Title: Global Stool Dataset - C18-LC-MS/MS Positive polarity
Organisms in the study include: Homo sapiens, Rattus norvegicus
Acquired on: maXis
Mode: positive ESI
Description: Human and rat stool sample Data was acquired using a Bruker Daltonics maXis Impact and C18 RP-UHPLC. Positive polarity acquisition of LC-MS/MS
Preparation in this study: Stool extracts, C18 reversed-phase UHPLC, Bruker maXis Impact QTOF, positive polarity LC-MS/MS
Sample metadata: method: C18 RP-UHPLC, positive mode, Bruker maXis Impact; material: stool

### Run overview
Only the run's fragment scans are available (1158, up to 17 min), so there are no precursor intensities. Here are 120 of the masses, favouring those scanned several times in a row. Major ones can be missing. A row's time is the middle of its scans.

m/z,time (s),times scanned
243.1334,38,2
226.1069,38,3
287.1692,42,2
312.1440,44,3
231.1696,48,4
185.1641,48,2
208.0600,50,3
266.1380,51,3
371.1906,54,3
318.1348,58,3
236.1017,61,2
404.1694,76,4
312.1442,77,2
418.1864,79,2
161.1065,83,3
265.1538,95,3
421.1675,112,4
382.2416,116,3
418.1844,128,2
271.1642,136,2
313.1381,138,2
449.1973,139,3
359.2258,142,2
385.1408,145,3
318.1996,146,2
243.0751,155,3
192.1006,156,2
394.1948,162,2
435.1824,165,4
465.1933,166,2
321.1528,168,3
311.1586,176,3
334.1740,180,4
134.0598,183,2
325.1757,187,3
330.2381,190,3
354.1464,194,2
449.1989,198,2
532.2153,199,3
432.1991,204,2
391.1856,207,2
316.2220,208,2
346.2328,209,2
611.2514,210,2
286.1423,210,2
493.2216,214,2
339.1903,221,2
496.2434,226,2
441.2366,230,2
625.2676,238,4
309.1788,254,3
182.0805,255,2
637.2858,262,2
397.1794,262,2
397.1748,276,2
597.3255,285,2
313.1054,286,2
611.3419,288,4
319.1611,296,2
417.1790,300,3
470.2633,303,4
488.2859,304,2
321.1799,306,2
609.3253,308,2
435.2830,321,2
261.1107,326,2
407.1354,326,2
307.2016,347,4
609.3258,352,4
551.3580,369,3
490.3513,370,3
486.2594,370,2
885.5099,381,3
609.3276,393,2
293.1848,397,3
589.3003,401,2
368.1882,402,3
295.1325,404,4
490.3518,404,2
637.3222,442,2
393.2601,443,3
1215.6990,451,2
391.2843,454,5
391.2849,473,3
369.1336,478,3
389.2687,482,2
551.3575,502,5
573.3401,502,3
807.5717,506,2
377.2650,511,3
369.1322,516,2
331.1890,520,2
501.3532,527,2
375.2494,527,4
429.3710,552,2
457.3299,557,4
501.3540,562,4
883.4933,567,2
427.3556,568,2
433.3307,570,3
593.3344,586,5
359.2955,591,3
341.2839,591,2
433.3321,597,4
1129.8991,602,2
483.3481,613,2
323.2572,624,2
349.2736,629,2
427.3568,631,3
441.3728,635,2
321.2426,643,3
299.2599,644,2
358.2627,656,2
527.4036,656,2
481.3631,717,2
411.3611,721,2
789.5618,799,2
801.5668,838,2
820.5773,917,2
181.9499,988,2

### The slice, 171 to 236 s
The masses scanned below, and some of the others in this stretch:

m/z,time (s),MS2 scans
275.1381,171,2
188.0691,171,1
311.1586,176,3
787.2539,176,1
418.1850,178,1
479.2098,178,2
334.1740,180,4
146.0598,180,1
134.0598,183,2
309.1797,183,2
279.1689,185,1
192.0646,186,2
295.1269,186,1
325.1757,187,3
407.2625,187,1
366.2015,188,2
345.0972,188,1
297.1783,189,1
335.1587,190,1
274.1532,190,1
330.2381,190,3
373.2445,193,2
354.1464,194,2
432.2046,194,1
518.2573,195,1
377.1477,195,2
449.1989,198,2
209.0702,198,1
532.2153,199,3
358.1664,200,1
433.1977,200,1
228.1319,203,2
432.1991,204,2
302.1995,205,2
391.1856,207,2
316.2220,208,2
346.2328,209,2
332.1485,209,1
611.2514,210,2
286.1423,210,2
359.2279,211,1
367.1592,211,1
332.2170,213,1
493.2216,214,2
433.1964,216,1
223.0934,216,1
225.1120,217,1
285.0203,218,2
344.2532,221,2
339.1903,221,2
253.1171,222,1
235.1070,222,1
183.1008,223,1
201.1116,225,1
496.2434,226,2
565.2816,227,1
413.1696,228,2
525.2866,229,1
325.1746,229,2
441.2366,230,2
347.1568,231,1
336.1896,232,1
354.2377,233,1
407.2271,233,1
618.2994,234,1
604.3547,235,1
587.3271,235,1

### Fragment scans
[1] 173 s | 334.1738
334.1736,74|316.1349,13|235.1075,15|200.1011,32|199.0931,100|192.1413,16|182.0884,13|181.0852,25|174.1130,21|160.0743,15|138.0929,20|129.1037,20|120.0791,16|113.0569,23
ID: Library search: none. No formula scored well.

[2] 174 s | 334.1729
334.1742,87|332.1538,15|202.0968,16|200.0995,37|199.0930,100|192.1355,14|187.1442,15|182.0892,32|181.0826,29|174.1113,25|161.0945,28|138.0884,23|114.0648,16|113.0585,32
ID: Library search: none. No formula scored well. By mass alone: 114.0648 C4H8N3O+.

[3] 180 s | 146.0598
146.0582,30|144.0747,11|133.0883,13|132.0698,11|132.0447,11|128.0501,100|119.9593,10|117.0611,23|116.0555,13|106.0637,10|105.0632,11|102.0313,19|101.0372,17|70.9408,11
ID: The ion is C9H8NO+. Estimated probability 1.00.
Peak formulas, by exact mass: 146.0582 C9H8NO+ (precursor) | 132.0447 C8H6NO+ (CH2 lost) | 128.0501 C9H6N+ (H2O lost) | 101.0372 C8H5+ (CH3NO lost)

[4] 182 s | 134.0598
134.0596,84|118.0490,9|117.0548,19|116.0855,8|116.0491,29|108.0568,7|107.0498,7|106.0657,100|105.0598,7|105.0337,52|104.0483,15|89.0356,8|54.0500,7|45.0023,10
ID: C8H8NO+; most likely C8H7NO as [M+H]+. No structure assigned. A better scan would help confirm this. Estimated probability 0.93.
Structure candidates for C8H7NO [M+H]+, most likely first: 0.16 2-Oxindole, O=C1Cc2ccccc2N1 | 0.04 3-hydroxyindole, Oc1c[nH]c2ccccc12 | 0.80 not listed
Peak formulas, by exact mass: 134.0596 C8H8NO+ (precursor) | 116.0491 C8H6N+ (H2O lost) | 107.0498 C7H7O+ (HCN lost) | 106.0657 C7H8N+ (CO lost) | 105.0337 C7H5O+ (CH3N lost) | 104.0483 C7H6N+ (CH2O lost)

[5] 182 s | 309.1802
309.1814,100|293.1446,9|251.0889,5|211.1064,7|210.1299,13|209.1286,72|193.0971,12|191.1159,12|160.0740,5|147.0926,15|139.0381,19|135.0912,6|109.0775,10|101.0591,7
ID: Best ion formula, uncertain: C16H25N2O4+. Estimated probability 0.67.
Peak formulas, by exact mass: 309.1814 C16H25N2O4+ (precursor) | 211.1064 C10H15N2O3+ (C6H10O lost) | 209.1286 C11H17N2O2+ | 193.0971 C10H13N2O2+ | 191.1159 C11H15N2O+ | 160.0740 C10H10NO+ | 139.0381 C7H7O3+ | 135.0912 C8H11N2+ | 101.0591 C5H9O2+

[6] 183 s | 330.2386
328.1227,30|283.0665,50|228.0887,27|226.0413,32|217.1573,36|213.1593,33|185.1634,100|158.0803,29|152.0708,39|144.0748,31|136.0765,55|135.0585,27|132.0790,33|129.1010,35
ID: Best ion formula, uncertain: C16H32N3O4+. A better scan would help confirm this.

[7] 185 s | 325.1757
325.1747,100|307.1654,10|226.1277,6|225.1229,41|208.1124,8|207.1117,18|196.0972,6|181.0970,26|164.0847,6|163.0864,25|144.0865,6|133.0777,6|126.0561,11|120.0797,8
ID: C16H25N2O5+; most likely C16H24N2O5 as [M+H]+. No structure assigned. A better scan would help confirm this. Estimated probability 0.71.
Structure candidates for C16H24N2O5 [M+H]+, most likely first: 0.05 Z-DAP(BOC)-OL, CC(C)(C)OC(=O)NCC(CO)NC(=O)OCc1ccccc1 | 0.03 CC(C)(C)OC(=O)NC(CO)CNC(=O)OCc1ccccc1 | 0.03 CC(C)(C)OC(=O)N1C(=O)CCC2(CNCC3(CC3)OC2)C1=O | 0.89 not listed
Peak formulas, by exact mass: 325.1747 C16H25N2O5+ (precursor) | 307.1654 C16H23N2O4+ (H2O lost) | 225.1229 C11H17N2O3+ | 207.1117 C11H15N2O2+ | 196.0972 C10H14NO3+ | 181.0970 C9H13N2O2+ | 163.0864 C9H11N2O+ | 120.0797 C8H10N+

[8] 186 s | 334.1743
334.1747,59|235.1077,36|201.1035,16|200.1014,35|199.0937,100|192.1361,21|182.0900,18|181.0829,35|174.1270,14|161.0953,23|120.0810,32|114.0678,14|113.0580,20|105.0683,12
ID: Best ion formula, uncertain: C17H24N3O4+. Estimated probability 0.56.
Peak formulas, by exact mass: 334.1747 C17H24N3O4+ (precursor) | 235.1077 C12H15N2O3+ (C5H9NO lost) | 200.1014 C8H14N3O3+ | 192.1361 C12H18NO+ | 174.1270 C12H16N+ | 161.0953 C11H13O+ | 120.0810 C8H10N+ | 105.0683 C8H9+

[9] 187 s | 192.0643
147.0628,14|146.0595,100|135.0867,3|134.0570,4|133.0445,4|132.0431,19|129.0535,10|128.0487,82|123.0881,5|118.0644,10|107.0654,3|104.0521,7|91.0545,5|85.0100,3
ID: Formula C10H9NO3, ion [M+H]+. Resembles (2-oxo-2,3-dihydro-1H-indol-3-yl)acetic acid (O=C(O)CC1C(O)=Nc2ccccc21) but not peak for peak; possibly an isomer. Could also be 2-oxo-1,2,3,4-tetrahydroquinoline-4-carboxylic acid (O=C1CC(C(=O)O)c2ccccc2N1).
Peak formulas, by exact mass: 146.0595 C9H8NO+ (CH2O2 lost) | 132.0431 C8H6NO+ (C2H4O2 lost) | 128.0487 C9H6N+ (CH2O2 + H2O lost) | 118.0644 C8H8N+ (C2H2O3 lost) | 91.0545 C7H7+

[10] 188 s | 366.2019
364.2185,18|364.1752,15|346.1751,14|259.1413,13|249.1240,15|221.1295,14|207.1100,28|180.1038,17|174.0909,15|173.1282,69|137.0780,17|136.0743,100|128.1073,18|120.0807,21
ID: Best ion formula, uncertain: C18H28N3O5+. Estimated probability 0.57.
Peak formulas, by exact mass: 259.1413 C15H19N2O2+ | 249.1240 C13H17N2O3+ | 174.0909 C11H12NO+ | 173.1282 C8H17N2O2+ | 136.0743 C8H10NO+ | 128.1073 C7H14NO+ | 120.0807 C8H10N+

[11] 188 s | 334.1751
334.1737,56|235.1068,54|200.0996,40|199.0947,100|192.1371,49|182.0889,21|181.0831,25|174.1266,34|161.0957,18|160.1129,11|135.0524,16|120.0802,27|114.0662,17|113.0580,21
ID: Best ion formula, uncertain: C17H24N3O4+. Estimated probability 0.56.
Peak formulas, by exact mass: 334.1737 C17H24N3O4+ (precursor) | 235.1068 C12H15N2O3+ (C5H9NO lost) | 199.0947 C10H15O4+ | 192.1371 C12H18NO+ | 174.1266 C12H16N+ | 161.0957 C11H13O+ | 120.0802 C8H10N+ | 114.0662 C4H8N3O+

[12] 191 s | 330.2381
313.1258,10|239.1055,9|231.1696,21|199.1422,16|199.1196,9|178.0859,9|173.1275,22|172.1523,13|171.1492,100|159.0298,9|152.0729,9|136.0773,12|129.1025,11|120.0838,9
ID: C16H32N3O4+; most likely C16H31N3O4 as [M+H]+. No structure assigned. Estimated probability 0.77.
Structure candidates for C16H31N3O4 [M+H]+, most likely first: 0.38 Val-Val-Ile, CCC(C)C(NC(=O)C(NC(=O)C(N)C(C)C)C(C)C)C(=O)O | 0.05 COC(=O)C(NC(=O)C(NC(=O)C(N)C(C)C)C(C)C)C(C)C | 0.57 not listed
Peak formulas, by exact mass: 231.1696 C11H23N2O3+ (C5H9NO lost) | 199.1422 C10H19N2O2+ | 178.0859 C10H12NO2+ | 173.1275 C8H17N2O2+ | 171.1492 C9H19N2O+ | 129.1025 C6H13N2O+

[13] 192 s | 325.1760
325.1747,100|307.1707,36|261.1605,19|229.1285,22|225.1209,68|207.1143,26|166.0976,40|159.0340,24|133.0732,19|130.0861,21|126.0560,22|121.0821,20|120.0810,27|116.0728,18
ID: Best ion formula, uncertain: C16H25N2O5+. A better scan would help confirm this. Estimated probability 0.73.
Peak formulas, by exact mass: 325.1747 C16H25N2O5+ (precursor) | 261.1605 C15H21N2O2+ (CH2O2 + H2O lost) | 225.1209 C11H17N2O3+ | 130.0861 C6H12NO2+ | 120.0810 C8H10N+

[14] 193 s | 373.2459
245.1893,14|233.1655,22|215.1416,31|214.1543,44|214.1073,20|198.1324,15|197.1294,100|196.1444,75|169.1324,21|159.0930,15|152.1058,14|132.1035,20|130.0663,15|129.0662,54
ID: C17H33N4O5+; most likely C17H32N4O5 as [M+H]+. No structure assigned. A better scan would help confirm this. Estimated probability 0.81.
Peak formulas, by exact mass: 233.1655 C14H21N2O+ | 215.1416 C15H19O+ | 214.1543 C10H20N3O2+ | 214.1073 C10H16NO4+ | 196.1444 C10H18N3O+ | 169.1324 C9H17N2O+ | 152.1058 C9H14NO+ | 129.0662 C5H9N2O2+

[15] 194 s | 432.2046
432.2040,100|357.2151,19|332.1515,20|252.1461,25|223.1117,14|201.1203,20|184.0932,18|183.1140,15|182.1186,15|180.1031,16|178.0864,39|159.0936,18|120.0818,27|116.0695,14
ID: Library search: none. No formula scored well. By mass alone: 116.0695 C5H10NO2+.

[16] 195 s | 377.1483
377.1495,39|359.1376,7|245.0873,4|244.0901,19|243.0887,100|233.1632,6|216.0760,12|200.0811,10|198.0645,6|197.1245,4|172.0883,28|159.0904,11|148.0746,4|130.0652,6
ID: [M+H]+ of C17H20N4O6; best candidate, uncertain: Riboflavin, Cc1cc2nc3c(=O)[nH]c(=O)nc-3n(CC(O)C(O)C(O)CO)c2cc1C. Estimated probability 0.63.
Structure candidates for C17H20N4O6 [M+H]+, most likely first: 0.63 Riboflavin, Cc1cc2nc3c(=O)[nH]c(=O)nc-3n(CC(O)C(O)C(O)CO)c2cc1C | 0.37 not listed
Peak formulas, by exact mass: 245.0873 C8H13N4O5+ | 233.1632 C14H21N2O+ | 216.0760 C11H10N3O2+ | 200.0811 C11H10N3O+ | 198.0645 C11H8N3O+ | 159.0904 C10H11N2+ | 148.0746 C9H10NO+ | 130.0652 C9H8N+

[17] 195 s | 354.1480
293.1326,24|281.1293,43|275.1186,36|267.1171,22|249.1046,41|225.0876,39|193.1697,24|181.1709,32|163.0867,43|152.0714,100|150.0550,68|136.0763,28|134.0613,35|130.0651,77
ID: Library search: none. No formula scored well. By mass alone: 136.0763 C8H10NO+, 130.0651 C9H8N+. Possible markers: 136.0763 (tyrosine immonium), 130.0651 (indole methylene).

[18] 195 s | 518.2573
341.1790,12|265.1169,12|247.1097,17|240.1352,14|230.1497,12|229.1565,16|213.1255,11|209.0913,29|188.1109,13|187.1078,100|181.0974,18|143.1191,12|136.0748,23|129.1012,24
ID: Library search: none. No formula scored well.

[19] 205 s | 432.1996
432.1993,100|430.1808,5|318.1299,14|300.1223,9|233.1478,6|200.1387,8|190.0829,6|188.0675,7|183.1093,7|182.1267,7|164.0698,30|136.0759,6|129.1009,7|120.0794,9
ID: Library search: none. No formula scored well. By mass alone: 136.0759 C8H10NO+. Possible markers: 136.0759 (tyrosine immonium).

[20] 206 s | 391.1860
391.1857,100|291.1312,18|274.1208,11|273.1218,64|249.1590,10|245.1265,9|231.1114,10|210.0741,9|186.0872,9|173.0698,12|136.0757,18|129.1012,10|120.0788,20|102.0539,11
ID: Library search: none. Formula candidates: C20H27N2O6+, score 0.82. If right, neutral C20H26N2O6, [M+H]+. Under C20H27N2O6+: fragment formulas: 291.1312 C15H19N2O4+, 274.1208 C19H16NO+, 273.1218 C15H17N2O3+, 249.1590 C14H21N2O2+, 245.1265 C14H17N2O2+, 231.1114 C13H15N2O2+, 210.0741 C10H12NO4+, 173.0698 C10H9N2O+, 136.0757 C8H10NO+, 129.1012 C6H13N2O+, 102.0539 C4H8NO2+. Mass differences fit C6H10O4 to 245.1265.

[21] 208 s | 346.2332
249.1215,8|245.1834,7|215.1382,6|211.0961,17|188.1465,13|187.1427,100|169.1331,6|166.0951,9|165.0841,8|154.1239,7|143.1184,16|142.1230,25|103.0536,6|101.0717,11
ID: Best ion formula, uncertain: C16H32N3O5+. Estimated probability 0.55.
Structure candidates for C16H31N3O5 [M+H]+, most likely first: 0.15 Thr-Leu-Ile, CCC(C)C(NC(=O)C(CC(C)C)NC(=O)C(N)C(C)O)C(=O)O | 0.13 Thr-Leu-Leu, CC(C)CC(NC(=O)C(CC(C)C)NC(=O)C(N)C(C)O)C(=O)O | 0.10 Thr-Ile-Leu, CCC(C)C(NC(=O)C(N)C(C)O)C(=O)NC(CC(C)C)C(=O)O | 0.05 Thr-Ile-Ile, CCC(C)C(NC(=O)C(NC(=O)C(N)C(C)O)C(C)CC)C(=O)O | 0.57 not listed
Peak formulas, by exact mass: 245.1834 C12H25N2O3+ | 215.1382 C10H19N2O3+ | 187.1427 C9H19N2O2+ | 169.1331 C9H17N2O+ | 143.1184 C7H15N2O+ | 142.1230 C8H16NO+ | 103.0536 C8H7+ | 101.0717 C4H9N2O+

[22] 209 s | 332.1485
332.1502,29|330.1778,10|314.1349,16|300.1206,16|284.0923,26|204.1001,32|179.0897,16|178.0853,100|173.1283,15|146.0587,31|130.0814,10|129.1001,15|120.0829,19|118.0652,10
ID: C18H22NO5+; most likely C18H21NO5 as [M+H]+. No structure assigned. Estimated probability 0.78.
Peak formulas, by exact mass: 332.1502 C18H22NO5+ (precursor) | 314.1349 C18H20NO4+ (H2O lost) | 300.1206 C17H18NO4+ (CH4O lost) | 284.0923 C16H14NO4+ | 204.1001 C12H14NO2+ | 178.0853 C10H12NO2+ | 146.0587 C9H8NO+ | 118.0652 C8H8N+

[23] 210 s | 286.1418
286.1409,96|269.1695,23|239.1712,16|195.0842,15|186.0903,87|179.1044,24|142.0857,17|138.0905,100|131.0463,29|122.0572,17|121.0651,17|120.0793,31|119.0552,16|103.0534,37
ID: Best ion formula, uncertain: C17H20NO3+.

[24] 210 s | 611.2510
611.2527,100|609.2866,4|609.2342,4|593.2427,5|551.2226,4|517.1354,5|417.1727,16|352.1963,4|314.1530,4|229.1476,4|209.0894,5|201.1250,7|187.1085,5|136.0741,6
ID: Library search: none. No formula scored well. Mass differences fit H2O to 593.2427.

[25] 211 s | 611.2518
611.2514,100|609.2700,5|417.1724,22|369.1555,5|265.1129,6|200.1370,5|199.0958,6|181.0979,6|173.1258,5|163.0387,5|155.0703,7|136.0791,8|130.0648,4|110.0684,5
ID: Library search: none. No formula scored well. By mass alone: 130.0648 C9H8N+. Possible markers: 130.0648 (indole methylene).

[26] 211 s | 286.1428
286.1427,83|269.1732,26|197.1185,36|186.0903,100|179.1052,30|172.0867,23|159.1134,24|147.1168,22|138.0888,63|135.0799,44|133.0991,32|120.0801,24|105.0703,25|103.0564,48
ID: C17H20NO3+; most likely C17H19NO3 as [M+H]+. No structure assigned.

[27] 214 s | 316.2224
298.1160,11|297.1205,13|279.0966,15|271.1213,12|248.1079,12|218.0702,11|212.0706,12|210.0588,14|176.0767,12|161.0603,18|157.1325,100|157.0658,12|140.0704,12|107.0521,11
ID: Best ion formula, uncertain: C15H30N3O4+. A better scan would help confirm this.

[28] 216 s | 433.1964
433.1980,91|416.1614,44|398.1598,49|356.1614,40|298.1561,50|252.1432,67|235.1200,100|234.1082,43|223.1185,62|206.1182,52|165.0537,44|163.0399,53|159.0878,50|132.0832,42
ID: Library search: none. No formula scored well. Mass differences fit H2O + NH3 to 398.1598.

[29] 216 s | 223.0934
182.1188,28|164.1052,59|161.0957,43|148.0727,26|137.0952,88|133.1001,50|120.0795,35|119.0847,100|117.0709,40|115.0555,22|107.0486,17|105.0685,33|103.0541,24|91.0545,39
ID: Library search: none. No formula scored well.

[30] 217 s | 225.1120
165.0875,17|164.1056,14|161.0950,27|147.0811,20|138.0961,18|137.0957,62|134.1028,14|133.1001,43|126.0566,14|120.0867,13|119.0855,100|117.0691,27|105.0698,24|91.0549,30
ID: The ion is C12H17O4+. Estimated probability 1.00.
Peak formulas, by exact mass: 161.0950 C11H13O+ (CH2O2 + H2O lost) | 147.0811 C10H11O+ (C2H6O3 lost) | 137.0957 C9H13O+ (C3H4O3 lost) | 133.1001 C10H13+ (C2H4O4 lost) | 119.0855 C9H11+ | 117.0691 C9H9+ | 105.0698 C8H9+ | 91.0549 C7H7+

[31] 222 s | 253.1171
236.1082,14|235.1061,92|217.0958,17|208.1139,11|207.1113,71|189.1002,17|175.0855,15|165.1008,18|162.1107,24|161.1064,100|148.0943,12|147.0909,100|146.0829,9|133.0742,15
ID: C12H17N2O4+; most likely C12H16N2O4 as [M+H]+. No structure assigned. Estimated probability 0.99.
Structure candidates for C12H16N2O4 [M+H]+, most likely first: 0.43 3-ethyl-2,5-pyrazinedipropanoic acid, CCc1nc(CCC(=O)O)cnc1CCC(=O)O | 0.11 Cc1nc(CCC(=O)O)c(C)nc1CCC(=O)O | 0.03 O=C(O)CCCc1cnc(CCCC(=O)O)cn1 (in silico) | 0.43 not listed
Peak formulas, by exact mass: 235.1061 C12H15N2O3+ (H2O lost) | 217.0958 C12H13N2O2+ (2 H2O lost) | 207.1113 C11H15N2O2+ (CH2O2 lost) | 189.1002 C11H13N2O+ (CH2O2 + H2O lost) | 175.0855 C10H11N2O+ (C2H6O3 lost) | 165.1008 C9H13N2O+ (C3H4O3 lost) | 161.1064 C10H13N2+ (C2H4O4 lost) | 147.0909 C9H11N2+ | 133.0742 C8H9N2+

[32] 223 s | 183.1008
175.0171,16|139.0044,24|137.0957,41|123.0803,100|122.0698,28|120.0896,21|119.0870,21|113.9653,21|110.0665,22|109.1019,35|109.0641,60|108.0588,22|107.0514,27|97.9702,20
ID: C10H15O3+; most likely C10H14O3 as [M+H]+. No structure assigned. Much of the strong signal is not assigned to this ion.

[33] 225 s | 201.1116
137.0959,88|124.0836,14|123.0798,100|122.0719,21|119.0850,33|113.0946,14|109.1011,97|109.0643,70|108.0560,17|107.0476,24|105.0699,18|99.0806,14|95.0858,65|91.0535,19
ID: C10H17O4+; most likely C10H16O4 as [M+H]+. No structure assigned. Estimated probability 0.93.
Peak formulas, by exact mass: 137.0959 C9H13O+ (CH2O2 + H2O lost) | 123.0798 C8H11O+ (C2H6O3 lost) | 119.0850 C9H11+ | 113.0946 C7H13O+ (C3H4O3 lost) | 109.1011 C8H13+ (C2H4O4 lost) | 109.0643 C7H9O+ (C3H8O3 lost) | 107.0476 C7H7O+ | 105.0699 C8H9+ | 99.0806 C6H11O+ | 95.0858 C7H11+ | 91.0535 C7H7+

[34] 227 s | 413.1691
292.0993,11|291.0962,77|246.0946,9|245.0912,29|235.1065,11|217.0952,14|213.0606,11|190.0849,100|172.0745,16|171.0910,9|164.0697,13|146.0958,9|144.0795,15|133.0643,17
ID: C22H25N2O6+; most likely C22H24N2O6 as [M+H]+. No structure assigned. Estimated probability 0.91.
Structure candidates for C22H24N2O6 [M+H]+, most likely first: 0.21 O=C(O)CN1C(=O)C(NC(CC(O)c2ccccc2)C(=O)O)CCc2ccccc21 (in silico) | 0.79 not listed
Peak formulas, by exact mass: 291.0962 C14H15N2O5+ | 245.0912 C13H13N2O3+ | 235.1065 C12H15N2O3+ | 217.0952 C12H13N2O2+ | 190.0849 C11H12NO2+ | 172.0745 C11H10NO+ | 171.0910 C11H11N2+ | 164.0697 C9H10NO2+ | 146.0958 C10H12N+ | 144.0795 C10H10N+ | 133.0643 C9H9O+

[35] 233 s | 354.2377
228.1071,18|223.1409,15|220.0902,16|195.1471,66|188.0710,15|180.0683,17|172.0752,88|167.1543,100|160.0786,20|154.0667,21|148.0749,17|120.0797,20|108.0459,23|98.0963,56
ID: Best ion formula, uncertain: C18H32N3O4+. Estimated probability 0.66.
Peak formulas, by exact mass: 195.1471 C11H19N2O+ | 188.0710 C11H10NO2+ | 172.0752 C11H10NO+ | 167.1543 C10H19N2+ | 148.0749 C9H10NO+ | 120.0797 C8H10N+ | 98.0963 C6H12N+

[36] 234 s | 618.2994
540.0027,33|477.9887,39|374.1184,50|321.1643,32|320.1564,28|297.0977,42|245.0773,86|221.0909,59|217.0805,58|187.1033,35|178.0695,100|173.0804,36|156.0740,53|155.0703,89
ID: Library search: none. No formula scored well. By mass alone: 155.0703 C8H11O3+.

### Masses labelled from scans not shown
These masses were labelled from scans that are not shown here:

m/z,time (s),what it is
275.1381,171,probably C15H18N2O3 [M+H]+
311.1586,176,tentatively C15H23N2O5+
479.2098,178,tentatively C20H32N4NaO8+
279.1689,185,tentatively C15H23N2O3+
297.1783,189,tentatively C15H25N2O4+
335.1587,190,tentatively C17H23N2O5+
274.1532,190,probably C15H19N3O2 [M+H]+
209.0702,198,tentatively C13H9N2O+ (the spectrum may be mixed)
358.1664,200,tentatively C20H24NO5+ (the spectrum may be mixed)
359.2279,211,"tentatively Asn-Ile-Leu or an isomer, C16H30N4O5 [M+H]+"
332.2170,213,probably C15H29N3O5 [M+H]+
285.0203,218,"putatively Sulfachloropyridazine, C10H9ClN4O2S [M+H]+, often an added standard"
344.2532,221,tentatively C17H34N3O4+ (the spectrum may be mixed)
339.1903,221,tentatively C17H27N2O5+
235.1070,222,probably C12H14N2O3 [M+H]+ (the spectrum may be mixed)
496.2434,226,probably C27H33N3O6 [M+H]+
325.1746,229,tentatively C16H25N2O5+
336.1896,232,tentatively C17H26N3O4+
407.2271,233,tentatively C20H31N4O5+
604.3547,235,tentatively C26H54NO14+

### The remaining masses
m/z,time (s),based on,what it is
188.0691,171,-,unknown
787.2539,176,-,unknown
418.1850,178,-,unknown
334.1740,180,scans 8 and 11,tentatively C17H24N3O4+
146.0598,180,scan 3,C9H8NO+
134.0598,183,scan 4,probably C8H7NO [M+H]+
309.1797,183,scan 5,tentatively C16H25N2O4+
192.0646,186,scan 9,"tentatively (2-oxo-2,3-dihydro-1H-indol-3-yl)acetic acid or an isomer, C10H9NO3 [M+H]+"
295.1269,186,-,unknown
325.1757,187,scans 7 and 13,probably C16H24N2O5 [M+H]+
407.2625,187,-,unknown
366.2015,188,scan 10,tentatively C18H28N3O5+
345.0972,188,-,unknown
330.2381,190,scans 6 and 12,probably C16H31N3O4 [M+H]+
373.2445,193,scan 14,probably C17H32N4O5 [M+H]+
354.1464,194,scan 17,unknown
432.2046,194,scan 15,unknown
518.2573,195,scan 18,unknown
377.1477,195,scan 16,"tentatively Riboflavin, C17H20N4O6 [M+H]+"
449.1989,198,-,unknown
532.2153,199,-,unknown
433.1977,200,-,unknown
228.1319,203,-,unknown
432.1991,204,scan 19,unknown
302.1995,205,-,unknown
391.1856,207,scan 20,unknown
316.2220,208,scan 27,tentatively C15H30N3O4+
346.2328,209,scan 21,tentatively C16H32N3O5+
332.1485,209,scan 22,probably C18H21NO5 [M+H]+
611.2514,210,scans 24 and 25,unknown
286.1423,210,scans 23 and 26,probably C17H19NO3 [M+H]+
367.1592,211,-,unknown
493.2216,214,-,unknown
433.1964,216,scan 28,unknown
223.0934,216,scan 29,unknown
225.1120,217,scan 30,C12H17O4+
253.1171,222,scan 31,probably C12H16N2O4 [M+H]+
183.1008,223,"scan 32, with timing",probably [M+H-H2O]+ of the molecule that gives 201.1116 (C10H16O4)
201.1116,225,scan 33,probably C10H16O4 [M+H]+
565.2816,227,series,"probably a PEG-type polymer or detergent, in a series with steps of C2H4O"
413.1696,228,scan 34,probably C22H24N2O6 [M+H]+
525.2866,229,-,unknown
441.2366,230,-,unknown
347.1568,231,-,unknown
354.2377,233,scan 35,tentatively C18H32N3O4+
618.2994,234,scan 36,unknown
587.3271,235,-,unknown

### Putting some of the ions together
- At 225 s, 2 masses probably come from one molecule, C10H16O4: 201.1116 [M+H]+ and 183.1008 [M+H-H2O]+.